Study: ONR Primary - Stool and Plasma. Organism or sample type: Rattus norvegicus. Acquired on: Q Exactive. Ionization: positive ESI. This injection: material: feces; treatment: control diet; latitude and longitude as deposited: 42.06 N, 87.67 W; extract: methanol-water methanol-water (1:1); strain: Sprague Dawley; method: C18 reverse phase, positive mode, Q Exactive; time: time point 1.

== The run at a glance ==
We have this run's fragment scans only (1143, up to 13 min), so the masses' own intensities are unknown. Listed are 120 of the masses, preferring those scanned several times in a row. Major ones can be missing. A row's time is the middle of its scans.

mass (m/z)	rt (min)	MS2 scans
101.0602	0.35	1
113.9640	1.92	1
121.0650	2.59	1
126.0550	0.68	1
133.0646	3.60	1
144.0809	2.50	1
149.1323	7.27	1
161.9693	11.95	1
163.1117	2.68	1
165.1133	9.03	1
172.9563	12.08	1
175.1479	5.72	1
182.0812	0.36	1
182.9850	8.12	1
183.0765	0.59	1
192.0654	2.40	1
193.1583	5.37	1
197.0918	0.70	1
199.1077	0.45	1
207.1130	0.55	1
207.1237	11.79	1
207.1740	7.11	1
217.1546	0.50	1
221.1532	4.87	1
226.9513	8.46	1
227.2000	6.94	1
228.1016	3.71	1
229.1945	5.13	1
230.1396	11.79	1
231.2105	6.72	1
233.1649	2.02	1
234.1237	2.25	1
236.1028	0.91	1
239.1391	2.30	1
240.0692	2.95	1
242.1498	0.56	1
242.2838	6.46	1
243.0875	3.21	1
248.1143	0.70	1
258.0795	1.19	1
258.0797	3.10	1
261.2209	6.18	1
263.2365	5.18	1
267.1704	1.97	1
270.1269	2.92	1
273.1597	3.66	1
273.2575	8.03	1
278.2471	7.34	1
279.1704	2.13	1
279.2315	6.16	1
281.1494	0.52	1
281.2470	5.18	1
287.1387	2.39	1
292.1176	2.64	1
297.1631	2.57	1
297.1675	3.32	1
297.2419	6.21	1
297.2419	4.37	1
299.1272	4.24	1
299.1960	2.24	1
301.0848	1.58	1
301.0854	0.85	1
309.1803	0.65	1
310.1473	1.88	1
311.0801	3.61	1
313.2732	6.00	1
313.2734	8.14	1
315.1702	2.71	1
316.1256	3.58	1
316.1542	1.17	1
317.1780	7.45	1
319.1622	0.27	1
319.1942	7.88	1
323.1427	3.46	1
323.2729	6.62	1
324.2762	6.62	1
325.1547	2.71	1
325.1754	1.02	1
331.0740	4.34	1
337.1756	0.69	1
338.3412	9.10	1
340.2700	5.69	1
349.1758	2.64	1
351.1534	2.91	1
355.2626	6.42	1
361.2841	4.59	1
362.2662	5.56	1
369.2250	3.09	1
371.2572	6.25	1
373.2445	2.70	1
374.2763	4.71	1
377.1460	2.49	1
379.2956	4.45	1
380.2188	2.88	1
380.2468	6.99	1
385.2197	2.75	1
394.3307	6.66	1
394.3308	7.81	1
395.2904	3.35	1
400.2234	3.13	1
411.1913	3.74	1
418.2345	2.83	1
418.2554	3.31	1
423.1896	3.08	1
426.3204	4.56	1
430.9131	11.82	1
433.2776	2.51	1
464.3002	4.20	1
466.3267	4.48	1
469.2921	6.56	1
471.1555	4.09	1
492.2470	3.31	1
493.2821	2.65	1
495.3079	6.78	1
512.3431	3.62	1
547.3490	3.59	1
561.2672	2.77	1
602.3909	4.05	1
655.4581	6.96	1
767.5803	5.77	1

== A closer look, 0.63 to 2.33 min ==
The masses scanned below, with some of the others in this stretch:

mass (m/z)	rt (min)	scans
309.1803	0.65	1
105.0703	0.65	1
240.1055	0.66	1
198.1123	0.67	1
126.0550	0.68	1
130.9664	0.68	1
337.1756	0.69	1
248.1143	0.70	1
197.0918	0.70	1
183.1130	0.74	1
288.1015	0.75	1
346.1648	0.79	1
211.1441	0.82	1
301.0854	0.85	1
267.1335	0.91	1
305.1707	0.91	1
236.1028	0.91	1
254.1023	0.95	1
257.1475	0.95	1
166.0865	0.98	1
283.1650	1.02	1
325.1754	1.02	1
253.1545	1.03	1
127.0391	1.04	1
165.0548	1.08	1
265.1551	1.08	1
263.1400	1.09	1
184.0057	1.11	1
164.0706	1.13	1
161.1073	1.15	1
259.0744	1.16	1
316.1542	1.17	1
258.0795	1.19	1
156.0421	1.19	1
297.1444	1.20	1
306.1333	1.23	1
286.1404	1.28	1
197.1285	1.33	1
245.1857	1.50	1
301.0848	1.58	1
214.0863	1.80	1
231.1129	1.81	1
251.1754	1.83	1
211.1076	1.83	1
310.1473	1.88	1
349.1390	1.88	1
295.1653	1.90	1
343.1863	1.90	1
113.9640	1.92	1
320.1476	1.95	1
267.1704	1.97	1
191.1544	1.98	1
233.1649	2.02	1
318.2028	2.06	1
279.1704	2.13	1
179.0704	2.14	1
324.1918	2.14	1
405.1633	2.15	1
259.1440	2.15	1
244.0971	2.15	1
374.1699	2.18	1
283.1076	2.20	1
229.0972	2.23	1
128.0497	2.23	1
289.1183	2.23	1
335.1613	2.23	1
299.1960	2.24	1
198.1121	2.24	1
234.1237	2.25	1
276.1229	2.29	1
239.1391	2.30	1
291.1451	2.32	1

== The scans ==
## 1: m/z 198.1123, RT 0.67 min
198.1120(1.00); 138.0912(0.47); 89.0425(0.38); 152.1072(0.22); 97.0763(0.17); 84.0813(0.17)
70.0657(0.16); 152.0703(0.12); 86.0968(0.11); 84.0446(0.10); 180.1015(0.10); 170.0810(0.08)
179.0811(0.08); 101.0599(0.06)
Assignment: Composition C10H16NO3+; not identified further. (p = 0.99).
Assigned peaks:
- m/z 198.1120 precursor
- m/z 180.1015 C10H14NO2+ (loss of H2O)
- m/z 170.0810 C8H12NO3+ (loss of C2H4)
- m/z 152.1072 C9H14NO+ (loss of CH2O2)
- m/z 152.0703 C8H10NO2+ (loss of C2H6O)
- m/z 138.0912 C8H12NO+ (loss of C2H4O2)
- m/z 101.0599 C5H9O2+ (loss of C5H7NO)
- m/z 86.0968 C5H12N+ (loss of C5H4O3)
- m/z 84.0813 C5H10N+ (loss of C5H6O3)
- m/z 84.0446 C4H6NO+ (loss of C6H10O2)
- m/z 70.0657 C4H8N+ (loss of C6H8O3)

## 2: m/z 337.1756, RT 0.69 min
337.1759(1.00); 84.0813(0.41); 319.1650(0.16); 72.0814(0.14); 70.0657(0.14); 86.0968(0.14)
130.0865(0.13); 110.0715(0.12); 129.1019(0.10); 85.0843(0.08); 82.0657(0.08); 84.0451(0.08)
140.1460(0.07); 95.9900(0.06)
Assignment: Tentative composition C17H25N2O5+. (p = 0.67).
Assigned peaks:
- m/z 337.1759 precursor
- m/z 319.1650 C17H23N2O4+ (loss of H2O)
- m/z 130.0865 C6H12NO2+
- m/z 129.1019 C6H13N2O+
- m/z 86.0968 C5H12N+
- m/z 84.0813 C5H10N+
- m/z 84.0451 C4H6NO+
- m/z 82.0657 C5H8N+
- m/z 72.0814 C4H10N+
- m/z 70.0657 C4H8N+

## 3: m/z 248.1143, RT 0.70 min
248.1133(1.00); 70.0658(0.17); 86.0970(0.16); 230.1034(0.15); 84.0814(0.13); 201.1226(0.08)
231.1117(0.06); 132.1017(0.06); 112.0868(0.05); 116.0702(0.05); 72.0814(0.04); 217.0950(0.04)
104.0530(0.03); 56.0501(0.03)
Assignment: Formula only (level 4): C11H13N5O2, [M+H]+.
Assigned peaks:
- m/z 248.1133 precursor
- m/z 231.1117 C11H13N5O+•
- m/z 230.1034 C11H12N5O+ (loss of H2O)
- m/z 116.0702 C5H10NO2+ (loss of C6H4N4)
- m/z 112.0868 C5H10N3+ (loss of C6H4N2O2)
- m/z 84.0814 C5H10N+ (loss of C6H4N4O2)
- m/z 72.0814 C4H10N+ (loss of C7H4N4O2)
- m/z 70.0658 C4H8N+ (loss of C7H6N4O2)
- m/z 56.0501 C3H6N+ (loss of C8H8N4O2)

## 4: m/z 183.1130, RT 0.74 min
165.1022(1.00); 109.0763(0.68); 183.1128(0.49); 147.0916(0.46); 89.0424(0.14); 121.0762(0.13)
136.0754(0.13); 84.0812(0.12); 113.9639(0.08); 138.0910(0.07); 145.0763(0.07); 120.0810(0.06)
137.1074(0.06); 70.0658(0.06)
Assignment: Composition C9H15N2O2+; not identified further. (p = 0.97).
Assigned peaks:
- m/z 183.1128 precursor
- m/z 165.1022 C9H13N2O+ (loss of H2O)
- m/z 147.0916 C9H11N2+ (loss of 2 H2O)
- m/z 138.0910 C8H12NO+ (loss of CH3NO)
- m/z 137.1074 C8H13N2+ (loss of CH2O2)
- m/z 136.0754 C8H10NO+ (loss of CH5NO)
- m/z 121.0762 C7H9N2+ (loss of C2H6O2)
- m/z 120.0810 C8H10N+ (loss of CH5NO2)
- m/z 109.0763 C6H9N2+ (loss of C3H6O2)
- m/z 84.0812 C5H10N+ (loss of C4H5NO2)
- m/z 70.0658 C4H8N+ (loss of C5H7NO2)

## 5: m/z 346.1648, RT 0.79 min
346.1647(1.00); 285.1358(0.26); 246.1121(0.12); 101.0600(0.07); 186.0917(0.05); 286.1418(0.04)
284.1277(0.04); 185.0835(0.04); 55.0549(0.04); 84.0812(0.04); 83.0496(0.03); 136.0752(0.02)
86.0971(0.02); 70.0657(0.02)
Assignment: Formula only (level 4): ion C19H24NO5+; adduct uncertain.
Assigned peaks:
- m/z 346.1647 precursor
- m/z 285.1358 C17H19NO3+•
- m/z 284.1277 C17H18NO3+ (loss of C2H6O2)
- m/z 246.1121 C14H16NO3+ (loss of C5H8O2)
- m/z 186.0917 C12H12NO+ (loss of C7H12O4)
- m/z 185.0835 C12H11NO+•
- m/z 136.0752 C8H10NO+
- m/z 101.0600 C5H9O2+
- m/z 86.0971 C5H12N+
- m/z 84.0812 C5H10N+
- m/z 83.0496 C5H7O+
- m/z 70.0657 C4H8N+
- m/z 55.0549 C4H7+

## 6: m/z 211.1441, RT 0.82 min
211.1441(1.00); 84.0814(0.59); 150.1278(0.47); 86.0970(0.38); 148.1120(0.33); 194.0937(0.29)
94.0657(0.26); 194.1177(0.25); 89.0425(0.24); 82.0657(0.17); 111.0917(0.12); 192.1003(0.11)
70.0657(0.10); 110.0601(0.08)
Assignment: Composition C11H19N2O2+; not identified further. (p = 0.98).
Assigned peaks:
- m/z 211.1441 precursor
- m/z 194.1177 C11H16NO2+ (loss of NH3)
- m/z 150.1278 C10H16N+ (loss of CH3NO2)
- m/z 148.1120 C10H14N+ (loss of CH5NO2)
- m/z 111.0917 C6H11N2+ (loss of C5H8O2)
- m/z 110.0601 C6H8NO+ (loss of C5H11NO)
- m/z 94.0657 C6H8N+ (loss of C5H11NO2)
- m/z 86.0970 C5H12N+ (loss of C6H7NO2)
- m/z 84.0814 C5H10N+ (loss of C6H9NO2)
- m/z 82.0657 C5H8N+ (loss of C6H11NO2)
- m/z 70.0657 C4H8N+ (loss of C7H11NO2)

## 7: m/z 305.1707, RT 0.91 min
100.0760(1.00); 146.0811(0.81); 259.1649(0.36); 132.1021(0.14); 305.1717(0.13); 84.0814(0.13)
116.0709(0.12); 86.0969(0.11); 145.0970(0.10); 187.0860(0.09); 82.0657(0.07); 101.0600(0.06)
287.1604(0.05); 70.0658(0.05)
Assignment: C13H25N2O6+; most likely C13H24N2O6 as [M+H]+. No structure assigned. (p = 0.99). Likely class: Carboxylic acids and derivatives.
Chance of each structure for C13H24N2O6 [M+H]+:
- CCC(C)C(NC(=O)C(NC(C)C(=O)O)C(C)O)C(=O)O (in silico) (5%)
- CCC(C)C(NC(=O)C(C)NC(C(=O)O)C(C)O)C(=O)O (in silico) (5%)
- something else (90%)
Assigned peaks:
- m/z 305.1717 precursor
- m/z 287.1604 C13H23N2O5+ (loss of H2O)
- m/z 259.1649 C12H23N2O4+ (loss of CH2O2)
- m/z 187.0860 C11H11N2O+
- m/z 146.0811 C6H12NO3+ (loss of C7H13NO3)
- m/z 145.0970 C6H13N2O2+ (loss of C7H12O4)
- m/z 132.1021 C6H14NO2+ (loss of C7H11NO4)
- m/z 116.0709 C5H10NO2+ (loss of C8H15NO4)
- m/z 101.0600 C5H9O2+
- m/z 100.0760 C5H10NO+
- m/z 86.0969 C5H12N+
- m/z 84.0814 C5H10N+
- m/z 82.0657 C5H8N+
- m/z 70.0658 C4H8N+

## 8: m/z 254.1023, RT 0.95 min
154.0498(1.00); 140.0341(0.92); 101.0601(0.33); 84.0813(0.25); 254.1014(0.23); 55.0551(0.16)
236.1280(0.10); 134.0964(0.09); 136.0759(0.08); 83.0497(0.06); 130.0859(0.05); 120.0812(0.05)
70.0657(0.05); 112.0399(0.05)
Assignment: Composition C12H16NO5+; not identified further. (p = 0.99).
Assigned peaks:
- m/z 254.1014 precursor
- m/z 154.0498 C7H8NO3+ (loss of C5H8O2)
- m/z 140.0341 C6H6NO3+ (loss of C6H10O2)
- m/z 136.0759 C8H10NO+ (loss of C4H6O4)
- m/z 134.0964 C9H12N+ (loss of C3H4O5)
- m/z 130.0859 C6H12NO2+ (loss of C6H4O3)
- m/z 120.0812 C8H10N+ (loss of C4H6O5)
- m/z 112.0399 C5H6NO2+ (loss of C7H10O3)
- m/z 101.0601 C5H9O2+ (loss of C7H7NO3)
- m/z 84.0813 C5H10N+ (loss of C7H6O5)
- m/z 83.0497 C5H7O+ (loss of C7H9NO4)
- m/z 70.0657 C4H8N+ (loss of C8H8O5)
- m/z 55.0551 C4H7+ (loss of C8H9NO5)

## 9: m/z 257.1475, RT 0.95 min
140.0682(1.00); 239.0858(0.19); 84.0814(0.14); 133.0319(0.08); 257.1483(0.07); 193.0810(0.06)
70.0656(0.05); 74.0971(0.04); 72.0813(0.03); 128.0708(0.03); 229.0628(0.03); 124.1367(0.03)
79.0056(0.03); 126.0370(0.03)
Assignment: Composition C10H22N2NaO4+; not identified further. (p = 0.90).
Assigned peaks:
- m/z 257.1483 precursor
- m/z 140.0682 C5H11NNaO2+ (loss of C5H11NO2)
- m/z 84.0814 C5H10N+ (loss of C5H12NNaO4)
- m/z 70.0656 C4H8N+ (loss of C6H14NNaO4)

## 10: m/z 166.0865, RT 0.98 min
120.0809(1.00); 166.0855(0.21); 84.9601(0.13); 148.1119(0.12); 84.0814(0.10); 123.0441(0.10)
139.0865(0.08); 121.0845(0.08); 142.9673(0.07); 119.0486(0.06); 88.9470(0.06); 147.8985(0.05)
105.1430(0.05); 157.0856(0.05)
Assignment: C9H12NO2+; most likely C9H11NO2 as [M+H]+. No structure assigned. (p = 0.91).
Assigned peaks:
- m/z 166.0855 precursor
- m/z 123.0441 C7H7O2+ (loss of C2H5N)
- m/z 120.0809 C8H10N+ (loss of CH2O2)
- m/z 119.0486 C8H7O+ (loss of CH5NO)
- m/z 84.0814 C5H10N+ (loss of C4H2O2)

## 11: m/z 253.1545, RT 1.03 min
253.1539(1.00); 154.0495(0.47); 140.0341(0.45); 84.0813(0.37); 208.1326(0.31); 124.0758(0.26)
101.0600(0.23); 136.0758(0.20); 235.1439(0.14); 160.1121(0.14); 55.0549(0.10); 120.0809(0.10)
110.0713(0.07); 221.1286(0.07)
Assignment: Tentative composition C13H21N2O3+. (p = 0.57).
Assigned peaks:
- m/z 253.1539 precursor
- m/z 235.1439 C13H19N2O2+ (loss of H2O)
- m/z 221.1286 C12H17N2O2+ (loss of CH4O)
- m/z 208.1326 C12H18NO2+ (loss of CH3NO)
- m/z 160.1121 C11H14N+ (loss of C2H7NO3)
- m/z 154.0495 C7H8NO3+ (loss of C6H13N)
- m/z 140.0341 C6H6NO3+ (loss of C7H15N)
- m/z 136.0758 C8H10NO+ (loss of C5H11NO2)
- m/z 124.0758 C7H10NO+ (loss of C6H11NO2)
- m/z 120.0809 C8H10N+ (loss of C5H11NO3)
- m/z 101.0600 C5H9O2+ (loss of C8H12N2O)
- m/z 84.0813 C5H10N+ (loss of C8H11NO3)
- m/z 55.0549 C4H7+ (loss of C9H14N2O3)

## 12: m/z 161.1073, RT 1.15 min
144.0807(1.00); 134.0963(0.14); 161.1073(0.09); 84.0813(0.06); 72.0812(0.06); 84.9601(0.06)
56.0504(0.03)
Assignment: C10H13N2+; most likely C10H12N2 as [M+H]+. No structure assigned. (p = 0.74).
Chance of each structure for C10H12N2 [M+H]+:
- Tryptamine, NCCc1c[nH]c2ccccc12 (17%)
- (2-methyl-3H-indol-5-yl)methanamine, CC1=Nc2ccc(CN)cc2C1 (5%)
- something else (78%)
Assigned peaks:
- m/z 161.1073 precursor
- m/z 144.0807 C10H10N+ (loss of NH3)
- m/z 134.0963 C9H12N+ (loss of HCN)
- m/z 84.0813 C5H10N+ (loss of C5H3N)
- m/z 72.0812 C4H10N+ (loss of C6H3N)

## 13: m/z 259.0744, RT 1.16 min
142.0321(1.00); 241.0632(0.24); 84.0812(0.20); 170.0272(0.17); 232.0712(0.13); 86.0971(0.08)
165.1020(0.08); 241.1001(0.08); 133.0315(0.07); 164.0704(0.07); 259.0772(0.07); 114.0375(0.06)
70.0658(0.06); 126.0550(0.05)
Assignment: Composition C10H15N2O4S+; not identified further. (p = 0.99).
Assigned peaks:
- m/z 259.0772 precursor
- m/z 170.0272 C7H8NO2S+ (loss of C3H7NO2)
- m/z 165.1020 C9H13N2O+ (loss of CH2O3S)
- m/z 164.0704 C9H10NO2+ (loss of CH5NO2S)
- m/z 142.0321 C6H8NOS+ (loss of C4H7NO3)
- m/z 133.0315 C5H9O2S+ (loss of C5H6N2O2)
- m/z 126.0550 C6H8NO2+ (loss of C4H7NO2S)
- m/z 114.0375 C5H8NS+ (loss of C5H7NO4)
- m/z 86.0971 C5H12N+ (loss of C5H3NO4S)
- m/z 84.0812 C5H10N+ (loss of C5H5NO4S)
- m/z 70.0658 C4H8N+ (loss of C6H7NO4S)

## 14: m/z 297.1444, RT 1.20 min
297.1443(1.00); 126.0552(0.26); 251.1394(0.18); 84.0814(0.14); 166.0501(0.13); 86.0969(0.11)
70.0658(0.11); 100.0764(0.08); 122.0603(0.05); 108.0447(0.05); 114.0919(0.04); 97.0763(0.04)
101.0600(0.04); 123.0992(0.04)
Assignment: C14H21N2O5+; most likely C14H20N2O5 as [M+H]+. No structure assigned. (p = 0.89). Likely class: Carboxylic acids and derivatives.
Assigned peaks:
- m/z 297.1443 precursor
- m/z 251.1394 C13H19N2O3+ (loss of CH2O2)
- m/z 166.0501 C8H8NO3+ (loss of C6H13NO2)
- m/z 126.0552 C6H8NO2+ (loss of C8H13NO3)
- m/z 122.0603 C7H8NO+ (loss of C7H13NO4)
- m/z 114.0919 C6H12NO+ (loss of C8H9NO4)
- m/z 108.0447 C6H6NO+ (loss of C8H15NO4)
- m/z 101.0600 C5H9O2+ (loss of C9H12N2O3)
- m/z 100.0764 C5H10NO+ (loss of C9H11NO4)
- m/z 97.0763 C5H9N2+
- m/z 86.0969 C5H12N+
- m/z 84.0814 C5H10N+
- m/z 70.0658 C4H8N+

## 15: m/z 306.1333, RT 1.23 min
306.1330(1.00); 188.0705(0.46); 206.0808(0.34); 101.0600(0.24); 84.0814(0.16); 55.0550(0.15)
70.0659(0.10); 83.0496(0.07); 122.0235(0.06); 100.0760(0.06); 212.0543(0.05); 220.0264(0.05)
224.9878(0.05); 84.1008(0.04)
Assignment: Tentative composition C16H20NO5+. (p = 0.70).
Assigned peaks:
- m/z 306.1330 precursor
- m/z 206.0808 C11H12NO3+ (loss of C5H8O2)
- m/z 188.0705 C11H10NO2+ (loss of C5H10O3)
- m/z 122.0235 C6H4NO2+ (loss of C10H16O3)
- m/z 101.0600 C5H9O2+
- m/z 100.0760 C5H10NO+
- m/z 84.0814 C5H10N+
- m/z 83.0496 C5H7O+
- m/z 70.0659 C4H8N+
- m/z 55.0550 C4H7+

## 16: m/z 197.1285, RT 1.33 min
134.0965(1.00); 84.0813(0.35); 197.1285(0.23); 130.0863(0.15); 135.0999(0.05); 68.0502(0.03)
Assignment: Composition C10H17N2O2+; not identified further. (p = 1.00).
Assigned peaks:
- m/z 197.1285 precursor
- m/z 134.0965 C9H12N+ (loss of CH5NO2)
- m/z 130.0863 C6H12NO2+ (loss of C4H5N)
- m/z 84.0813 C5H10N+ (loss of C5H7NO2)

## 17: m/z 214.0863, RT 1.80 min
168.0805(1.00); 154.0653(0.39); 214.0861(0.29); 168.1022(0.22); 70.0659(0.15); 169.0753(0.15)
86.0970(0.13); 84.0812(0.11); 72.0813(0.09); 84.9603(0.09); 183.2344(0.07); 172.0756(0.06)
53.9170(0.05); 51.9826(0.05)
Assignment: Composition C13H12NO2+; not identified further. (p = 0.99).
Assigned peaks:
- m/z 214.0861 precursor
- m/z 172.0756 C11H10NO+ (loss of C2H2O)
- m/z 168.0805 C12H10N+ (loss of CH2O2)
- m/z 154.0653 C11H8N+ (loss of C2H4O2)

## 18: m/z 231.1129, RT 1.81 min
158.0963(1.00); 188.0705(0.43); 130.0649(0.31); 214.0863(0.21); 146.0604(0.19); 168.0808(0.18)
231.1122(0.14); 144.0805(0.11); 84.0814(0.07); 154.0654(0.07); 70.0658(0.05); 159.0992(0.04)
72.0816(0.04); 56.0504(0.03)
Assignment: [M+H]+, C13H14N2O2, CC1NC(C(=O)O)Cc2c1[nH]c1ccccc21, Tetrahydroharman-3-carboxylic acid [level 2].
Assigned peaks:
- m/z 231.1122 precursor
- m/z 214.0863 C13H12NO2+ (loss of NH3)
- m/z 188.0705 C11H10NO2+ (loss of C2H5N)
- m/z 168.0808 C12H10N+ (loss of CH5NO2)
- m/z 158.0963 C11H12N+ (loss of C2H3NO2)
- m/z 154.0654 C11H8N+ (loss of C2H7NO2)
- m/z 146.0604 C9H8NO+ (loss of C4H7NO)
- m/z 144.0805 C10H10N+ (loss of C3H5NO2)
- m/z 130.0649 C9H8N+ indolylmethyl (quinolinium)
- m/z 56.0504 C3H6N+ (loss of C10H9NO2)

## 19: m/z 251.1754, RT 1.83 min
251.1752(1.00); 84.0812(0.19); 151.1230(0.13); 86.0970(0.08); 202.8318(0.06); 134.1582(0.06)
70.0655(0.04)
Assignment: Composition C14H23N2O2+; not identified further. (p = 0.91).
Chance of each structure for C14H24N2O3 [M+H-H2O]+:
- tert-butyl 3-(cyclopropylcarbamoyl)piperidine-1-carboxylate, CC(C)(C)OC(=O)N1CCCC(C(=O)NC2CC2)C1 (16%)
- something else (84%)
Assigned peaks:
- m/z 251.1752 precursor
- m/z 151.1230 C9H15N2+ (loss of C5H8O2)
- m/z 86.0970 C5H12N+ (loss of C9H11NO2)
- m/z 84.0812 C5H10N+ (loss of C9H13NO2)
- m/z 70.0655 C4H8N+ (loss of C10H15NO2)

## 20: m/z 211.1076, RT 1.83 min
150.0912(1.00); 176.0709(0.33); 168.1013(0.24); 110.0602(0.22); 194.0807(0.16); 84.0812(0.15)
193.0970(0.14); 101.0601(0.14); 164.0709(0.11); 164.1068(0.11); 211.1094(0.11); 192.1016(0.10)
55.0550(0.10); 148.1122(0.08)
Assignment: Composition C10H15N2O3+; not identified further. (p = 1.00).
Assigned peaks:
- m/z 211.1094 precursor
- m/z 194.0807 C10H12NO3+ (loss of NH3)
- m/z 193.0970 C10H13N2O2+ (loss of H2O)
- m/z 176.0709 C10H10NO2+ (loss of H2O + NH3)
- m/z 168.1013 C9H14NO2+ (loss of HNCO)
- m/z 164.0709 C9H10NO2+ (loss of CH5NO)
- m/z 150.0912 C9H12NO+ (loss of CH3NO2)
- m/z 110.0602 C6H8NO+ (loss of C4H7NO2)
- m/z 101.0601 C5H9O2+ (loss of C5H6N2O)
- m/z 84.0812 C5H10N+ (loss of C5H5NO3)
- m/z 55.0550 C4H7+ (loss of C6H8N2O3)

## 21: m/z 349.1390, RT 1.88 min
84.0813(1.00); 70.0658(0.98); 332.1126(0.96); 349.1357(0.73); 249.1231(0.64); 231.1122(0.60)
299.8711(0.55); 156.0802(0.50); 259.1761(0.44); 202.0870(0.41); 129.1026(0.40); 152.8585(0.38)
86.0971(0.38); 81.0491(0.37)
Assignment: Tentative composition C17H21N2O6+. (p = 0.56).
Assigned peaks:
- m/z 332.1126 C17H18NO6+ (loss of NH3)
- m/z 249.1231 C13H17N2O3+ (loss of C4H4O3)
- m/z 231.1122 C13H15N2O2+ (loss of C4H6O4)
- m/z 202.0870 C12H12NO2+ (loss of C5H9NO4)
- m/z 156.0802 C11H10N+ (loss of C6H11NO6)
- m/z 129.1026 C6H13N2O+
- m/z 86.0971 C5H12N+
- m/z 84.0813 C5H10N+
- m/z 70.0658 C4H8N+

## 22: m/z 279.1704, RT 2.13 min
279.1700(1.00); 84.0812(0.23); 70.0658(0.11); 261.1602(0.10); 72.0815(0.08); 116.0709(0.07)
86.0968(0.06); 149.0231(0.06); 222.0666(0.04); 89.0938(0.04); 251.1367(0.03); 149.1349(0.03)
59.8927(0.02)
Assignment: Tentative composition C15H23N2O3+. (p = 0.53).
Assigned peaks:
- m/z 279.1700 precursor
- m/z 261.1602 C15H21N2O2+ (loss of H2O)
- m/z 149.0231 C8H5O3+ (loss of C7H18N2)
- m/z 116.0709 C5H10NO2+ (loss of C10H13NO)
- m/z 86.0968 C5H12N+ (loss of C10H11NO3)
- m/z 84.0812 C5H10N+ (loss of C10H13NO3)
- m/z 72.0815 C4H10N+
- m/z 70.0658 C4H8N+

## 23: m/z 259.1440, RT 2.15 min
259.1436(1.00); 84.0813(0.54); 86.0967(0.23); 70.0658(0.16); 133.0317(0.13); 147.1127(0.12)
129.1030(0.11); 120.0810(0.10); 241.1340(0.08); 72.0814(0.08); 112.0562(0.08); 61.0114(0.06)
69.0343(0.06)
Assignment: Best formula C15H18N2O2 as [M+H]+; not identified further.
Assigned peaks:
- m/z 259.1436 precursor
- m/z 241.1340 C15H17N2O+ (loss of H2O)
- m/z 129.1030 C6H13N2O+ (loss of C9H6O)
- m/z 120.0810 C8H10N+ (loss of C7H9NO2)
- m/z 86.0967 C5H12N+ (loss of C10H7NO2)
- m/z 84.0813 C5H10N+ (loss of C10H9NO2)
- m/z 72.0814 C4H10N+ (loss of C11H9NO2)
- m/z 70.0658 C4H8N+ (loss of C11H11NO2)
- m/z 69.0343 C4H5O+ (loss of C11H14N2O)

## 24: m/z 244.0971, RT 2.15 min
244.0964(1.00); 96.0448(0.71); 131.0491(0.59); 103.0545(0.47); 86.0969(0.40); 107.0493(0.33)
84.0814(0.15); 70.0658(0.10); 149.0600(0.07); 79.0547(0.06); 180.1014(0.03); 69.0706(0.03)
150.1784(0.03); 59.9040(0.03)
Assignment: Composition C14H14NO3+; not identified further. (p = 0.94).
Assigned peaks:
- m/z 244.0964 precursor
- m/z 149.0600 C9H9O2+ (loss of C5H5NO)
- m/z 131.0491 C9H7O+ (loss of C5H7NO2)
- m/z 107.0493 C7H7O+ (loss of C7H7NO2)
- m/z 103.0545 C8H7+ (loss of C6H7NO3)
- m/z 96.0448 C5H6NO+ (loss of C9H8O2)
- m/z 79.0547 C6H7+ (loss of C8H7NO3)
- m/z 70.0658 C4H8N+ (loss of C10H6O3)
- m/z 69.0706 C5H9+ (loss of C9H5NO3)

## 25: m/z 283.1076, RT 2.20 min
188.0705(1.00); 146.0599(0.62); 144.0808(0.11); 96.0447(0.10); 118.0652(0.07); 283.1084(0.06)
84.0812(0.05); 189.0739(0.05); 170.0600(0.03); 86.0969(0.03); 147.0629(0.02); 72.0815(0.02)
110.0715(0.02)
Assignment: Composition C16H15N2O3+; not identified further. (p = 0.94).
Chance of each structure for C16H15N2O3 [M]+:
- O=C(O)C(Cc1c[nH]c2ccccc12)[n+]1cccc(O)c1 (in silico) (23%)
- something else (77%)
Assigned peaks:
- m/z 283.1084 precursor
- m/z 188.0705 C11H10NO2+ (loss of C5H5NO)
- m/z 146.0599 C9H8NO+ (loss of C7H7NO2)
- m/z 144.0808 C10H10N+ (loss of C6H5NO3)
- m/z 118.0652 C8H8N+ (loss of C8H7NO3)
- m/z 96.0447 C5H6NO+ (loss of C11H9NO2)

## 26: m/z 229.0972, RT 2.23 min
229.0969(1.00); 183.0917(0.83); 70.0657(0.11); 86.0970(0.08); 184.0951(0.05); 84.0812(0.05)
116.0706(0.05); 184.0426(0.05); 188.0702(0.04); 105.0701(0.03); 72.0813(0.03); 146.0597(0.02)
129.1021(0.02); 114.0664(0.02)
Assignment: Tentative composition C13H13N2O2+. (p = 0.76).
Chance of each structure for C13H12N2O2 [M+H]+:
- CC1=NC(C(=O)O)Cc2c1[nH]c1ccccc21 (32%)
- something else (68%)
Assigned peaks:
- m/z 229.0969 precursor
- m/z 188.0702 C11H10NO2+ (loss of C2H3N)
- m/z 183.0917 C12H11N2+ (loss of CH2O2)
- m/z 70.0657 C4H8N+ (loss of C9H5NO2)

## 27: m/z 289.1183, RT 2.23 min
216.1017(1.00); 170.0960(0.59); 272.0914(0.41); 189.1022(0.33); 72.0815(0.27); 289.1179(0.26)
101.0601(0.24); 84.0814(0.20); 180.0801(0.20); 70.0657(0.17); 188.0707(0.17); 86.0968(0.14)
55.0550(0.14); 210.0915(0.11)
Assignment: C15H17N2O4+; most likely C15H16N2O4 as [M+H]+. No structure assigned. (p = 0.90).
Chance of each structure for C15H16N2O4 [M+H]+:
- O=C(O)CCC1NC(C(=O)O)Cc2c1[nH]c1ccccc21 (27%)
- something else (73%)
Assigned peaks:
- m/z 289.1179 precursor
- m/z 272.0914 C15H14NO4+ (loss of NH3)
- m/z 216.1017 C13H14NO2+ (loss of C2H3NO2)
- m/z 210.0915 C14H12NO+ (loss of CH5NO3)
- m/z 189.1022 C11H13N2O+ (loss of C4H4O3)
- m/z 188.0707 C11H10NO2+ (loss of C4H7NO2)
- m/z 180.0801 C13H10N+ (loss of C2H7NO4)
- m/z 170.0960 C12H12N+ (loss of C3H5NO4)
- m/z 101.0601 C5H9O2+ (loss of C10H8N2O2)
- m/z 86.0968 C5H12N+
- m/z 84.0814 C5H10N+
- m/z 72.0815 C4H10N+
- m/z 70.0657 C4H8N+
- m/z 55.0550 C4H7+

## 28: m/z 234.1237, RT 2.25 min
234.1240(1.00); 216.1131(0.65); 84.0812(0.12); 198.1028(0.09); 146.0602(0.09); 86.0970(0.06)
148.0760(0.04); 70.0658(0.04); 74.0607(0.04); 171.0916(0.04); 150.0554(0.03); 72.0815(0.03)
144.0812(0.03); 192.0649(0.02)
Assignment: Tentative composition C12H16N3O2+. (p = 0.82).
Assigned peaks:
- m/z 234.1240 precursor
- m/z 216.1131 C12H14N3O+ (loss of H2O)
- m/z 198.1028 C12H12N3+ (loss of 2 H2O)
- m/z 171.0916 C11H11N2+ (loss of CH5NO2)
- m/z 150.0554 C8H8NO2+ (loss of C4H8N2)
- m/z 148.0760 C9H10NO+ (loss of C3H6N2O)
- m/z 146.0602 C9H8NO+ (loss of C3H8N2O)
- m/z 144.0812 C10H10N+ (loss of C2H6N2O2)
- m/z 86.0970 C5H12N+ (loss of C7H4N2O2)
- m/z 84.0812 C5H10N+ (loss of C7H6N2O2)
- m/z 74.0607 C3H8NO+ (loss of C9H8N2O)
- m/z 72.0815 C4H10N+ (loss of C8H6N2O2)
- m/z 70.0658 C4H8N+ (loss of C8H8N2O2)

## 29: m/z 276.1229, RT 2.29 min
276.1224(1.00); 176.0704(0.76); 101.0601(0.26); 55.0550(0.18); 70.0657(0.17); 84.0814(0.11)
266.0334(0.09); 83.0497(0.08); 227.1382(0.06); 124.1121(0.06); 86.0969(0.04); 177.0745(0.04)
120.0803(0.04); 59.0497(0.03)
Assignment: Tentative composition C15H18NO4+. (p = 0.70).
Assigned peaks:
- m/z 276.1224 precursor
- m/z 176.0704 C10H10NO2+ (loss of C5H8O2)
- m/z 124.1121 C8H14N+ (loss of C7H4O4)
- m/z 120.0803 C8H10N+ (loss of C7H8O4)
- m/z 101.0601 C5H9O2+ (loss of C10H9NO2)
- m/z 86.0969 C5H12N+ (loss of C10H6O4)
- m/z 84.0814 C5H10N+ (loss of C10H8O4)
- m/z 83.0497 C5H7O+ (loss of C10H11NO3)
- m/z 70.0657 C4H8N+
- m/z 59.0497 C3H7O+
- m/z 55.0550 C4H7+

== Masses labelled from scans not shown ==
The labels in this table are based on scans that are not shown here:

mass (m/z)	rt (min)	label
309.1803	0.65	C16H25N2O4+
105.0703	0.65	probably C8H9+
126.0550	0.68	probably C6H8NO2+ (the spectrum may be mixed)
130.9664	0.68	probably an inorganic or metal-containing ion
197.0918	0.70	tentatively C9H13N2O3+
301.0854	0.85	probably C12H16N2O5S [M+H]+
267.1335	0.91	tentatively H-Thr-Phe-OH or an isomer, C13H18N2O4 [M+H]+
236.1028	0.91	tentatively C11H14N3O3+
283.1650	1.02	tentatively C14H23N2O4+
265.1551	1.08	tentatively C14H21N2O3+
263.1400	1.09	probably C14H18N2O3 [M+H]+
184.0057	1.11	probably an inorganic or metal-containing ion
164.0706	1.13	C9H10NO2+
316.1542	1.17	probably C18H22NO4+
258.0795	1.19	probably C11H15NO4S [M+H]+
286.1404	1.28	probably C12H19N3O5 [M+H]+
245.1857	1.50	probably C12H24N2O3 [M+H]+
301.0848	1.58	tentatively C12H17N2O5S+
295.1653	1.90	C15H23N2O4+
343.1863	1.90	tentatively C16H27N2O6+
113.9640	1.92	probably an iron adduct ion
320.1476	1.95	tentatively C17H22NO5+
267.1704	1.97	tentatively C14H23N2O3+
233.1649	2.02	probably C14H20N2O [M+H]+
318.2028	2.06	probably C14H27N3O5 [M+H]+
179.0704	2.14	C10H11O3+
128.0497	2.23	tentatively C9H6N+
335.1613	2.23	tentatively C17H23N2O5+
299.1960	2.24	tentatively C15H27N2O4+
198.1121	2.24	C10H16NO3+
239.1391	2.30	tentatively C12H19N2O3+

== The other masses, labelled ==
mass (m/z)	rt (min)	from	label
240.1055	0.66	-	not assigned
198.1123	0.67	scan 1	C10H16NO3+
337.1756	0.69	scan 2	tentatively C17H25N2O5+
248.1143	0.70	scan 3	probably C11H13N5O2 [M+H]+
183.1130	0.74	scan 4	C9H15N2O2+
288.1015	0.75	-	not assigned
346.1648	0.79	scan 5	C19H24NO5+
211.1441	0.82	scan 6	C11H19N2O2+
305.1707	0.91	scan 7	probably C13H24N2O6 [M+H]+
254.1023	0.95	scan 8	C12H16NO5+
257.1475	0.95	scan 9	C10H22N2NaO4+
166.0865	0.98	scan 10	probably C9H11NO2 [M+H]+
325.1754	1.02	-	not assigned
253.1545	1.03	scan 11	tentatively C13H21N2O3+
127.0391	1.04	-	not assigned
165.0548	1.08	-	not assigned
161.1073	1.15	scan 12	probably C10H12N2 [M+H]+
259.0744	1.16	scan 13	C10H15N2O4S+
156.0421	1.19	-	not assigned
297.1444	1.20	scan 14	probably C14H20N2O5 [M+H]+
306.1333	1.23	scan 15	tentatively C16H20NO5+
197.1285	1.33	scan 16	C10H17N2O2+
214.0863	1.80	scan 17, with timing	probably [M+H-NH3]+ of the molecule that gives 231.1129 (putatively Tetrahydroharman-3-carboxylic acid)
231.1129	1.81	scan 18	putatively Tetrahydroharman-3-carboxylic acid, C13H14N2O2 [M+H]+
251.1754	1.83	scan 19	C14H23N2O2+
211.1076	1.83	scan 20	C10H15N2O3+
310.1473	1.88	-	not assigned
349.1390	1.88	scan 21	tentatively C17H21N2O6+
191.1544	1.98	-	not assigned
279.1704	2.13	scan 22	tentatively C15H23N2O3+
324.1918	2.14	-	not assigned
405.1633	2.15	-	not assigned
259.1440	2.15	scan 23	probably C15H18N2O2 [M+H]+
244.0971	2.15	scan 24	C14H14NO3+
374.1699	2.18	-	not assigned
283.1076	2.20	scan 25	C16H15N2O3+
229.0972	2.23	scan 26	tentatively C13H13N2O2+
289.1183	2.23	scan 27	probably C15H16N2O4 [M+H]+
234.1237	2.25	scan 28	tentatively C12H16N3O2+
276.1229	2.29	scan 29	tentatively C15H18NO4+
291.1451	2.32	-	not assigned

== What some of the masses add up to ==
- At 1.81 min, 2 masses probably come from one molecule, putatively Tetrahydroharman-3-carboxylic acid (C13H14N2O2): 231.1129 [M+H]+ and 214.0863 [M+H-NH3]+.